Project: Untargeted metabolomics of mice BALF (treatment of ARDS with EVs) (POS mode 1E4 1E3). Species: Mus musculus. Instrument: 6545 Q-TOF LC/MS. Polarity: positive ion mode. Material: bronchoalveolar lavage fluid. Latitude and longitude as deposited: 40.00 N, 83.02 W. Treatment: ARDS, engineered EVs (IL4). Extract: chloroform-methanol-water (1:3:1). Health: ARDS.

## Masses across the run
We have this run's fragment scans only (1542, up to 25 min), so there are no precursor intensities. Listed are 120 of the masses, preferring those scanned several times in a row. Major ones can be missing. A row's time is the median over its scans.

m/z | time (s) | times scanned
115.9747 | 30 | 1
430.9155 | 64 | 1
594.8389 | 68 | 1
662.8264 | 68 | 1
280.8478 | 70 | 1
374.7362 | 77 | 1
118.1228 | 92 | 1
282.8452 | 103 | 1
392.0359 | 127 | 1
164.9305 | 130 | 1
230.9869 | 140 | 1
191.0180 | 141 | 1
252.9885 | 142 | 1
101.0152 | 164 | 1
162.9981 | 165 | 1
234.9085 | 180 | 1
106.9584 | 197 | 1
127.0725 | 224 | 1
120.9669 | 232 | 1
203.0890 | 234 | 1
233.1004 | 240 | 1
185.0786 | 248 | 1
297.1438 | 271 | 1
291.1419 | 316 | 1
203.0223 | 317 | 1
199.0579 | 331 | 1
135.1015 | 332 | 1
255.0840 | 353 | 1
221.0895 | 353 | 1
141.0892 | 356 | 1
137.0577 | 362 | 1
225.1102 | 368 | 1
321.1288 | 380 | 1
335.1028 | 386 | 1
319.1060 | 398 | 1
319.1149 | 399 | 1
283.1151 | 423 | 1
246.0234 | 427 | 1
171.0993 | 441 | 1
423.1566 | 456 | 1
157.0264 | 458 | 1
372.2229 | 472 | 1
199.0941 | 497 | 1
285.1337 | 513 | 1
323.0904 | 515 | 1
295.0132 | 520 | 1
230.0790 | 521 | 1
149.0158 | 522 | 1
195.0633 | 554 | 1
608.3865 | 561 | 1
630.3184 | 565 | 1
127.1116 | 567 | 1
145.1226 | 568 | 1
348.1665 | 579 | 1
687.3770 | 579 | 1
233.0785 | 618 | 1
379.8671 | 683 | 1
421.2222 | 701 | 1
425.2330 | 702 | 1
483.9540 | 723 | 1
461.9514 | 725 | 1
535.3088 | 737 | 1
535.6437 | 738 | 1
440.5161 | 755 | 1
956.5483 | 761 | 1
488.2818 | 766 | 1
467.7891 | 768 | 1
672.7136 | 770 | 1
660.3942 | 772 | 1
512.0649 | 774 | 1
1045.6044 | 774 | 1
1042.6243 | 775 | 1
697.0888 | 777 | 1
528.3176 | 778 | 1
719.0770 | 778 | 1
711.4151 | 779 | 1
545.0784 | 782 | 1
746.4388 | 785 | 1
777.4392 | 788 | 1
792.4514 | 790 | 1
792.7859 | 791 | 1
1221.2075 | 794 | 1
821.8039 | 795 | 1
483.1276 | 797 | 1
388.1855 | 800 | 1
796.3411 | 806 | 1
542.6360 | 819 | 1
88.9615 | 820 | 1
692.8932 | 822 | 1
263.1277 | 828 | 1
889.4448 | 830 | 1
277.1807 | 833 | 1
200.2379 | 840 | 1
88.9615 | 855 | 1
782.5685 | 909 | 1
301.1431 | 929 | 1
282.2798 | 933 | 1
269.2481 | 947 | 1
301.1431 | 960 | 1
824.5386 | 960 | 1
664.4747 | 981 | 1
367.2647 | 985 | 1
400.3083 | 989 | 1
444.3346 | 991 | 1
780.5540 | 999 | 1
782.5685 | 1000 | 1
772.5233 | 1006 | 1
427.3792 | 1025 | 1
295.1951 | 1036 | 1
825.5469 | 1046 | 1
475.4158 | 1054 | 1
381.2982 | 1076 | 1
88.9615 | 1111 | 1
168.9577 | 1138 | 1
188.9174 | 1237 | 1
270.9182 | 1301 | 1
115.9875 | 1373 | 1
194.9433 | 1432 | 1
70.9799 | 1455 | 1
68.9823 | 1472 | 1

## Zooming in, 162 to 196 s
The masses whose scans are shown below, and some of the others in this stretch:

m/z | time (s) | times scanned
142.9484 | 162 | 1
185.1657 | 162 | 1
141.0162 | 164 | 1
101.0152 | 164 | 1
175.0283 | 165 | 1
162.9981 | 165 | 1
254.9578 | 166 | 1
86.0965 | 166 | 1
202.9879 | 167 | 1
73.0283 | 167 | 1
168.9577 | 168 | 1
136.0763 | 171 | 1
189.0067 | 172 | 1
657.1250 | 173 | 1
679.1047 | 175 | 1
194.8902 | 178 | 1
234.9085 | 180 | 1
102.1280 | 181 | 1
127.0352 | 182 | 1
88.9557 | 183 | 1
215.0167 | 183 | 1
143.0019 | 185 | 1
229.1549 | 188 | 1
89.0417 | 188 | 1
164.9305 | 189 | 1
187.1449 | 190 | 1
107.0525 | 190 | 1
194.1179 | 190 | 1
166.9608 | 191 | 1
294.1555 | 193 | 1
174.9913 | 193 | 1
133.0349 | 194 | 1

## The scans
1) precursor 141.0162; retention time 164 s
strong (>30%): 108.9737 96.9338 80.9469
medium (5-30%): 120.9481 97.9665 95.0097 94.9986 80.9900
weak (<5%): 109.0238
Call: Best ion formula, uncertain: C4H6NaO4+. Another ion of the same compound would help confirm this. Some main peaks are unassigned, so the spectrum may be mixed.

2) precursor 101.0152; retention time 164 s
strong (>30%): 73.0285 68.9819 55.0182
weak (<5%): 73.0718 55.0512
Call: Reads as inorganic or metal-containing ion. A better scan would help confirm this. (p = 0.78)

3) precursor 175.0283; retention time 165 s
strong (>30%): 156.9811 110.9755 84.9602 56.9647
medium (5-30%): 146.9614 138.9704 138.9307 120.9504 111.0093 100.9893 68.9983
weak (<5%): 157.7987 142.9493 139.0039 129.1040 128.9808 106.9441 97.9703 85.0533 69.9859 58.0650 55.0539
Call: Reads as inorganic or metal-containing ion. (p = 0.80)

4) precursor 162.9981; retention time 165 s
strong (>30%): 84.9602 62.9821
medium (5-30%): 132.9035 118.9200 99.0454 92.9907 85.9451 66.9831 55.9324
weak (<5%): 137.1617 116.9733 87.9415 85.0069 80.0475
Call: Reads as inorganic or metal-containing ion. (p = 0.65)

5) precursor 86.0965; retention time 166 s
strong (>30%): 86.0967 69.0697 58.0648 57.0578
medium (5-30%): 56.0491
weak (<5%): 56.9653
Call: C5H12N+; most likely C5H11N as [M+H]+. No structure assigned. (p = 0.91).
Fragment ions:
  86.0967: precursor
  69.0697: C5H9+ (loss of NH3)
  58.0648: C3H8N+ (loss of C2H4)
  56.0491: C3H6N+ (loss of C2H6)
Ranked candidates for C5H11N [M+H]+:
  pentan-2-imine, CCCC(C)=N: 0.12
  2-methylbutan-1-imine, CCC(C)C=N: 0.07
  something else: 0.81

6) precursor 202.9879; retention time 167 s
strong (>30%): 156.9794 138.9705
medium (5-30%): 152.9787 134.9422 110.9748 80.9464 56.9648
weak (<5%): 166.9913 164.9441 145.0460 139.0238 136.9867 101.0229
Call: Reads as inorganic or metal-containing ion. (p = 0.80)

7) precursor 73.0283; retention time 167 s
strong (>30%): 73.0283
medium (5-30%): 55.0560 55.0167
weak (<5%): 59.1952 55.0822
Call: C3H5O2+; most likely C3H4O2 as [M+H]+. No structure assigned.

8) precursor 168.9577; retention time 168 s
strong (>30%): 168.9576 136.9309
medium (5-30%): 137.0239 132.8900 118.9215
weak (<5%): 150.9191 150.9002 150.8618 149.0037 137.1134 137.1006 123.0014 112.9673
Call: Reads as inorganic or metal-containing ion. (p = 0.80)

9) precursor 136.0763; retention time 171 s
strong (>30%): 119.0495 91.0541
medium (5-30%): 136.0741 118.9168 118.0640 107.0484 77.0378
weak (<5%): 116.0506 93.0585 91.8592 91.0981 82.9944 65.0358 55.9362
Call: The ion is C8H10NO+. A better scan would help confirm this. (p = 0.98).
Fragment ions:
  119.0495: C8H7O+ (loss of NH3)
  107.0484: C7H7O+ (loss of CH3N)
  91.0541: C7H7+ (loss of CH3NO)
  77.0378: C6H5+ (loss of C2H5NO)

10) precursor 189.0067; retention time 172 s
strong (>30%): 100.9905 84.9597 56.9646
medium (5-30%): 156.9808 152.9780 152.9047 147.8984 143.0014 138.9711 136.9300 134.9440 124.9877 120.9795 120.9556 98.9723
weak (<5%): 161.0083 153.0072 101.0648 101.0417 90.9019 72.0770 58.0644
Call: Probably not a sample metabolite as such: calcium adduct ion, CaC5H9O5+. (p = 0.86)

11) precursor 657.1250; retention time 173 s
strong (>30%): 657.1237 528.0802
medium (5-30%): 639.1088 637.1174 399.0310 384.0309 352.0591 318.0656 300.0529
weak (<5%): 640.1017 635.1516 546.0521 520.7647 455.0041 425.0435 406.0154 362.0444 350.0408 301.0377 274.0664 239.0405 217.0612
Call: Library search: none. No confident formula. Losses from the precursor: HF to 637.1174, C5H7NO3 to 528.0802.

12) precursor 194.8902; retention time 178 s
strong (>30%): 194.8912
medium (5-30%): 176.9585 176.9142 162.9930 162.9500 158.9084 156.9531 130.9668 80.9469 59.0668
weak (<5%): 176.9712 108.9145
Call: Reads as inorganic or metal-containing ion. (p = 0.65)

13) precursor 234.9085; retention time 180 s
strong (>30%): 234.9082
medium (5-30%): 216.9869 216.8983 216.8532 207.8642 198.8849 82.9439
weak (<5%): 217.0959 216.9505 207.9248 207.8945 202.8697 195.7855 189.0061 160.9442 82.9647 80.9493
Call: Reads as inorganic or metal-containing ion. (p = 0.65)

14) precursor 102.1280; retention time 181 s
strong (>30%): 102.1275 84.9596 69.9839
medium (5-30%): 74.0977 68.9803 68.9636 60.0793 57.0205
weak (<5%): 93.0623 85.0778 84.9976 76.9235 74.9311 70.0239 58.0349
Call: Best ion formula, uncertain: C6H16N+. The call may need more than this one scan. Some main peaks are unassigned, so the spectrum may be mixed.

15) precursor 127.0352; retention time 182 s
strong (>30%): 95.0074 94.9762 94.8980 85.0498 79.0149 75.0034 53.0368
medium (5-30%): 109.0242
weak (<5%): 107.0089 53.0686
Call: Probably not a sample metabolite as such: magnesium adduct ion, MgC3H7N2O2+. A better scan would help confirm this. (p = 0.68)

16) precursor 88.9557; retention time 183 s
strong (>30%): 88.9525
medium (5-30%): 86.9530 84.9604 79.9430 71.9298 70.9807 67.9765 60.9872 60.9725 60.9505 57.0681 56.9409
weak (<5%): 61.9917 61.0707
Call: Reads as inorganic or metal-containing ion. (p = 0.65)

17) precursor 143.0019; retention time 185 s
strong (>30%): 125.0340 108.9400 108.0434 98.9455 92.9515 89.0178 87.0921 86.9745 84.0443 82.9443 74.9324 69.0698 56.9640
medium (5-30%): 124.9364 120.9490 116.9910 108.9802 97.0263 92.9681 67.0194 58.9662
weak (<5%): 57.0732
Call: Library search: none. No confident formula.

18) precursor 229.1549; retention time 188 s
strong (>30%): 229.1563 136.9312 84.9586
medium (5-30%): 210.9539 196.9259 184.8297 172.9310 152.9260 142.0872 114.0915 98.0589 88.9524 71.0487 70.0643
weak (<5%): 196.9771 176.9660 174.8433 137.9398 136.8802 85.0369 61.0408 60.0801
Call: Best ion formula, uncertain: C11H21N2O3+. The call may need more than this one scan.

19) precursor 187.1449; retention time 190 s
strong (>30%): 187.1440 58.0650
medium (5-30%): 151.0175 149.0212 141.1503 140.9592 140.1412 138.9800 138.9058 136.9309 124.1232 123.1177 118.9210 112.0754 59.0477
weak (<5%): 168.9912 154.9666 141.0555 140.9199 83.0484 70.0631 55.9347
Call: [M+H]+ of C9H18N2O2; best candidate, uncertain: 2,2,6,6-tetramethyl-4-nitropiperidine, CC1(C)CC([N+](=O)[O-])CC(C)(C)N1. A better scan would help confirm this. (p = 0.57).
Fragment ions:
  187.1440: precursor
  112.0754: C6H10NO+ (loss of C3H9NO)
  58.0650: C3H8N+
Ranked candidates for C9H18N2O2 [M+H]+:
  2,2,6,6-tetramethyl-4-nitropiperidine, CC1(C)CC([N+](=O)[O-])CC(C)(C)N1: 0.57
  something else: 0.43

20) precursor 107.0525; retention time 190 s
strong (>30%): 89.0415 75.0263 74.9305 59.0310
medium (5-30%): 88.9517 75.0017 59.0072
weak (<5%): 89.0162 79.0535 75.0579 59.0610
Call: Best ion formula, uncertain: C4H11OS+. Some main peaks are unassigned, so the spectrum may be mixed.

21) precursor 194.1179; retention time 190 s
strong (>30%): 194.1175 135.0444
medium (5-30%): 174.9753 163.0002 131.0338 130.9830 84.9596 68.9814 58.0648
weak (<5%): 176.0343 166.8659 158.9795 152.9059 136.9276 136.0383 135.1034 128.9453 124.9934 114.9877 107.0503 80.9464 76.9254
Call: [M]+ of C11H16NO2; best candidate, uncertain: (4-carboxyphenyl)methyl-trimethylazanium, C[N+](C)(C)Cc1ccc(C(=O)O)cc1. A better scan would help confirm this. (p = 0.53).
Fragment ions:
  194.1175: precursor
  135.0444: C8H7O2+ (loss of C3H9N)
  107.0503: C7H7O+ (loss of C4H9NO)
  58.0648: C3H8N+
Ranked candidates for C11H16NO2 [M]+:
  (4-carboxyphenyl)methyl-trimethylazanium, C[N+](C)(C)Cc1ccc(C(=O)O)cc1: 0.53
  (3-carboxyphenyl)methyl-trimethylazanium, C[N+](C)(C)Cc1cccc(C(=O)O)c1: 0.06
  something else: 0.41

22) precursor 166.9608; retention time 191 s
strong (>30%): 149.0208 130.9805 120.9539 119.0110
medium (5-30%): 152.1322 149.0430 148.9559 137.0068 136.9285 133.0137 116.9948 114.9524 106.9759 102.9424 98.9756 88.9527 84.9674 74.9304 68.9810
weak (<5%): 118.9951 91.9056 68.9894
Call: Reads as inorganic or metal-containing ion. A better scan would help confirm this. (p = 0.67)

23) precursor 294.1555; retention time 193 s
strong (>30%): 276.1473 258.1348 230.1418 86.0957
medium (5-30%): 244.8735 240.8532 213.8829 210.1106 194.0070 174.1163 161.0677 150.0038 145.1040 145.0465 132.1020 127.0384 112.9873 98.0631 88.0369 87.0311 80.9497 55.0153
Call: C12H24NO7+; most likely C12H23NO7 as [M+H]+. No structure assigned.

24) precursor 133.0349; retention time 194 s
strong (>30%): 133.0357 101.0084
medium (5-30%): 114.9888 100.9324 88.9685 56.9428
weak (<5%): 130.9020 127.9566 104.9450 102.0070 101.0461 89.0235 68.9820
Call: Probably not a sample metabolite as such: magnesium adduct ion, MgC3H9O4+. A better scan would help confirm this. (p = 0.73)

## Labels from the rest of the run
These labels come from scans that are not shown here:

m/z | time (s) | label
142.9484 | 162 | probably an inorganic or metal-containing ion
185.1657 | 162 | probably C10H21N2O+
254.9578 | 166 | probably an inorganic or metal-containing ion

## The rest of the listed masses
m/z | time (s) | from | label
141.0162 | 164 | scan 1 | tentatively C4H6NaO4+ (the spectrum may be mixed)
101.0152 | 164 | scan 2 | probably an inorganic or metal-containing ion
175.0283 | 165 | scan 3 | probably an inorganic or metal-containing ion
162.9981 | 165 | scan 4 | probably an inorganic or metal-containing ion
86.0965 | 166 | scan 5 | probably C5H11N [M+H]+
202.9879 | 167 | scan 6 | probably an inorganic or metal-containing ion
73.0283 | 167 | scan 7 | probably C3H4O2 [M+H]+
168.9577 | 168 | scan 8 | probably an inorganic or metal-containing ion
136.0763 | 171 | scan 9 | probably C8H10NO+
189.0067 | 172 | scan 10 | probably a calcium adduct ion
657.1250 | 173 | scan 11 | not assigned
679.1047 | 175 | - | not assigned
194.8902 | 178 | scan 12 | probably an inorganic or metal-containing ion
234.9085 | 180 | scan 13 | probably an inorganic or metal-containing ion
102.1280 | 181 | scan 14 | tentatively C6H16N+ (the spectrum may be mixed)
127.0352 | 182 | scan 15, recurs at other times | probably a magnesium adduct ion (perhaps background, or a peak's tail)
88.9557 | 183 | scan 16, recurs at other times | probably an inorganic or metal-containing ion (perhaps background, or a peak's tail)
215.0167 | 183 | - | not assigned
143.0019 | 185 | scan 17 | not assigned
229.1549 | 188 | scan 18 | tentatively C11H21N2O3+
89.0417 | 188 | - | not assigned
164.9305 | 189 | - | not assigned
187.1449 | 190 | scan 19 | tentatively 2,2,6,6-tetramethyl-4-nitropiperidine, C9H18N2O2 [M+H]+, usually a lab contaminant
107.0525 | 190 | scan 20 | tentatively C4H11OS+ (the spectrum may be mixed)
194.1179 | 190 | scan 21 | tentatively (4-carboxyphenyl)methyl-trimethylazanium, C11H16NO2 [M]+, usually a lab contaminant
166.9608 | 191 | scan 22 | probably an inorganic or metal-containing ion
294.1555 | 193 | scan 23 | probably C12H23NO7 [M+H]+
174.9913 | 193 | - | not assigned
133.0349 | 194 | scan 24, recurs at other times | probably a magnesium adduct ion (perhaps background, or a peak's tail)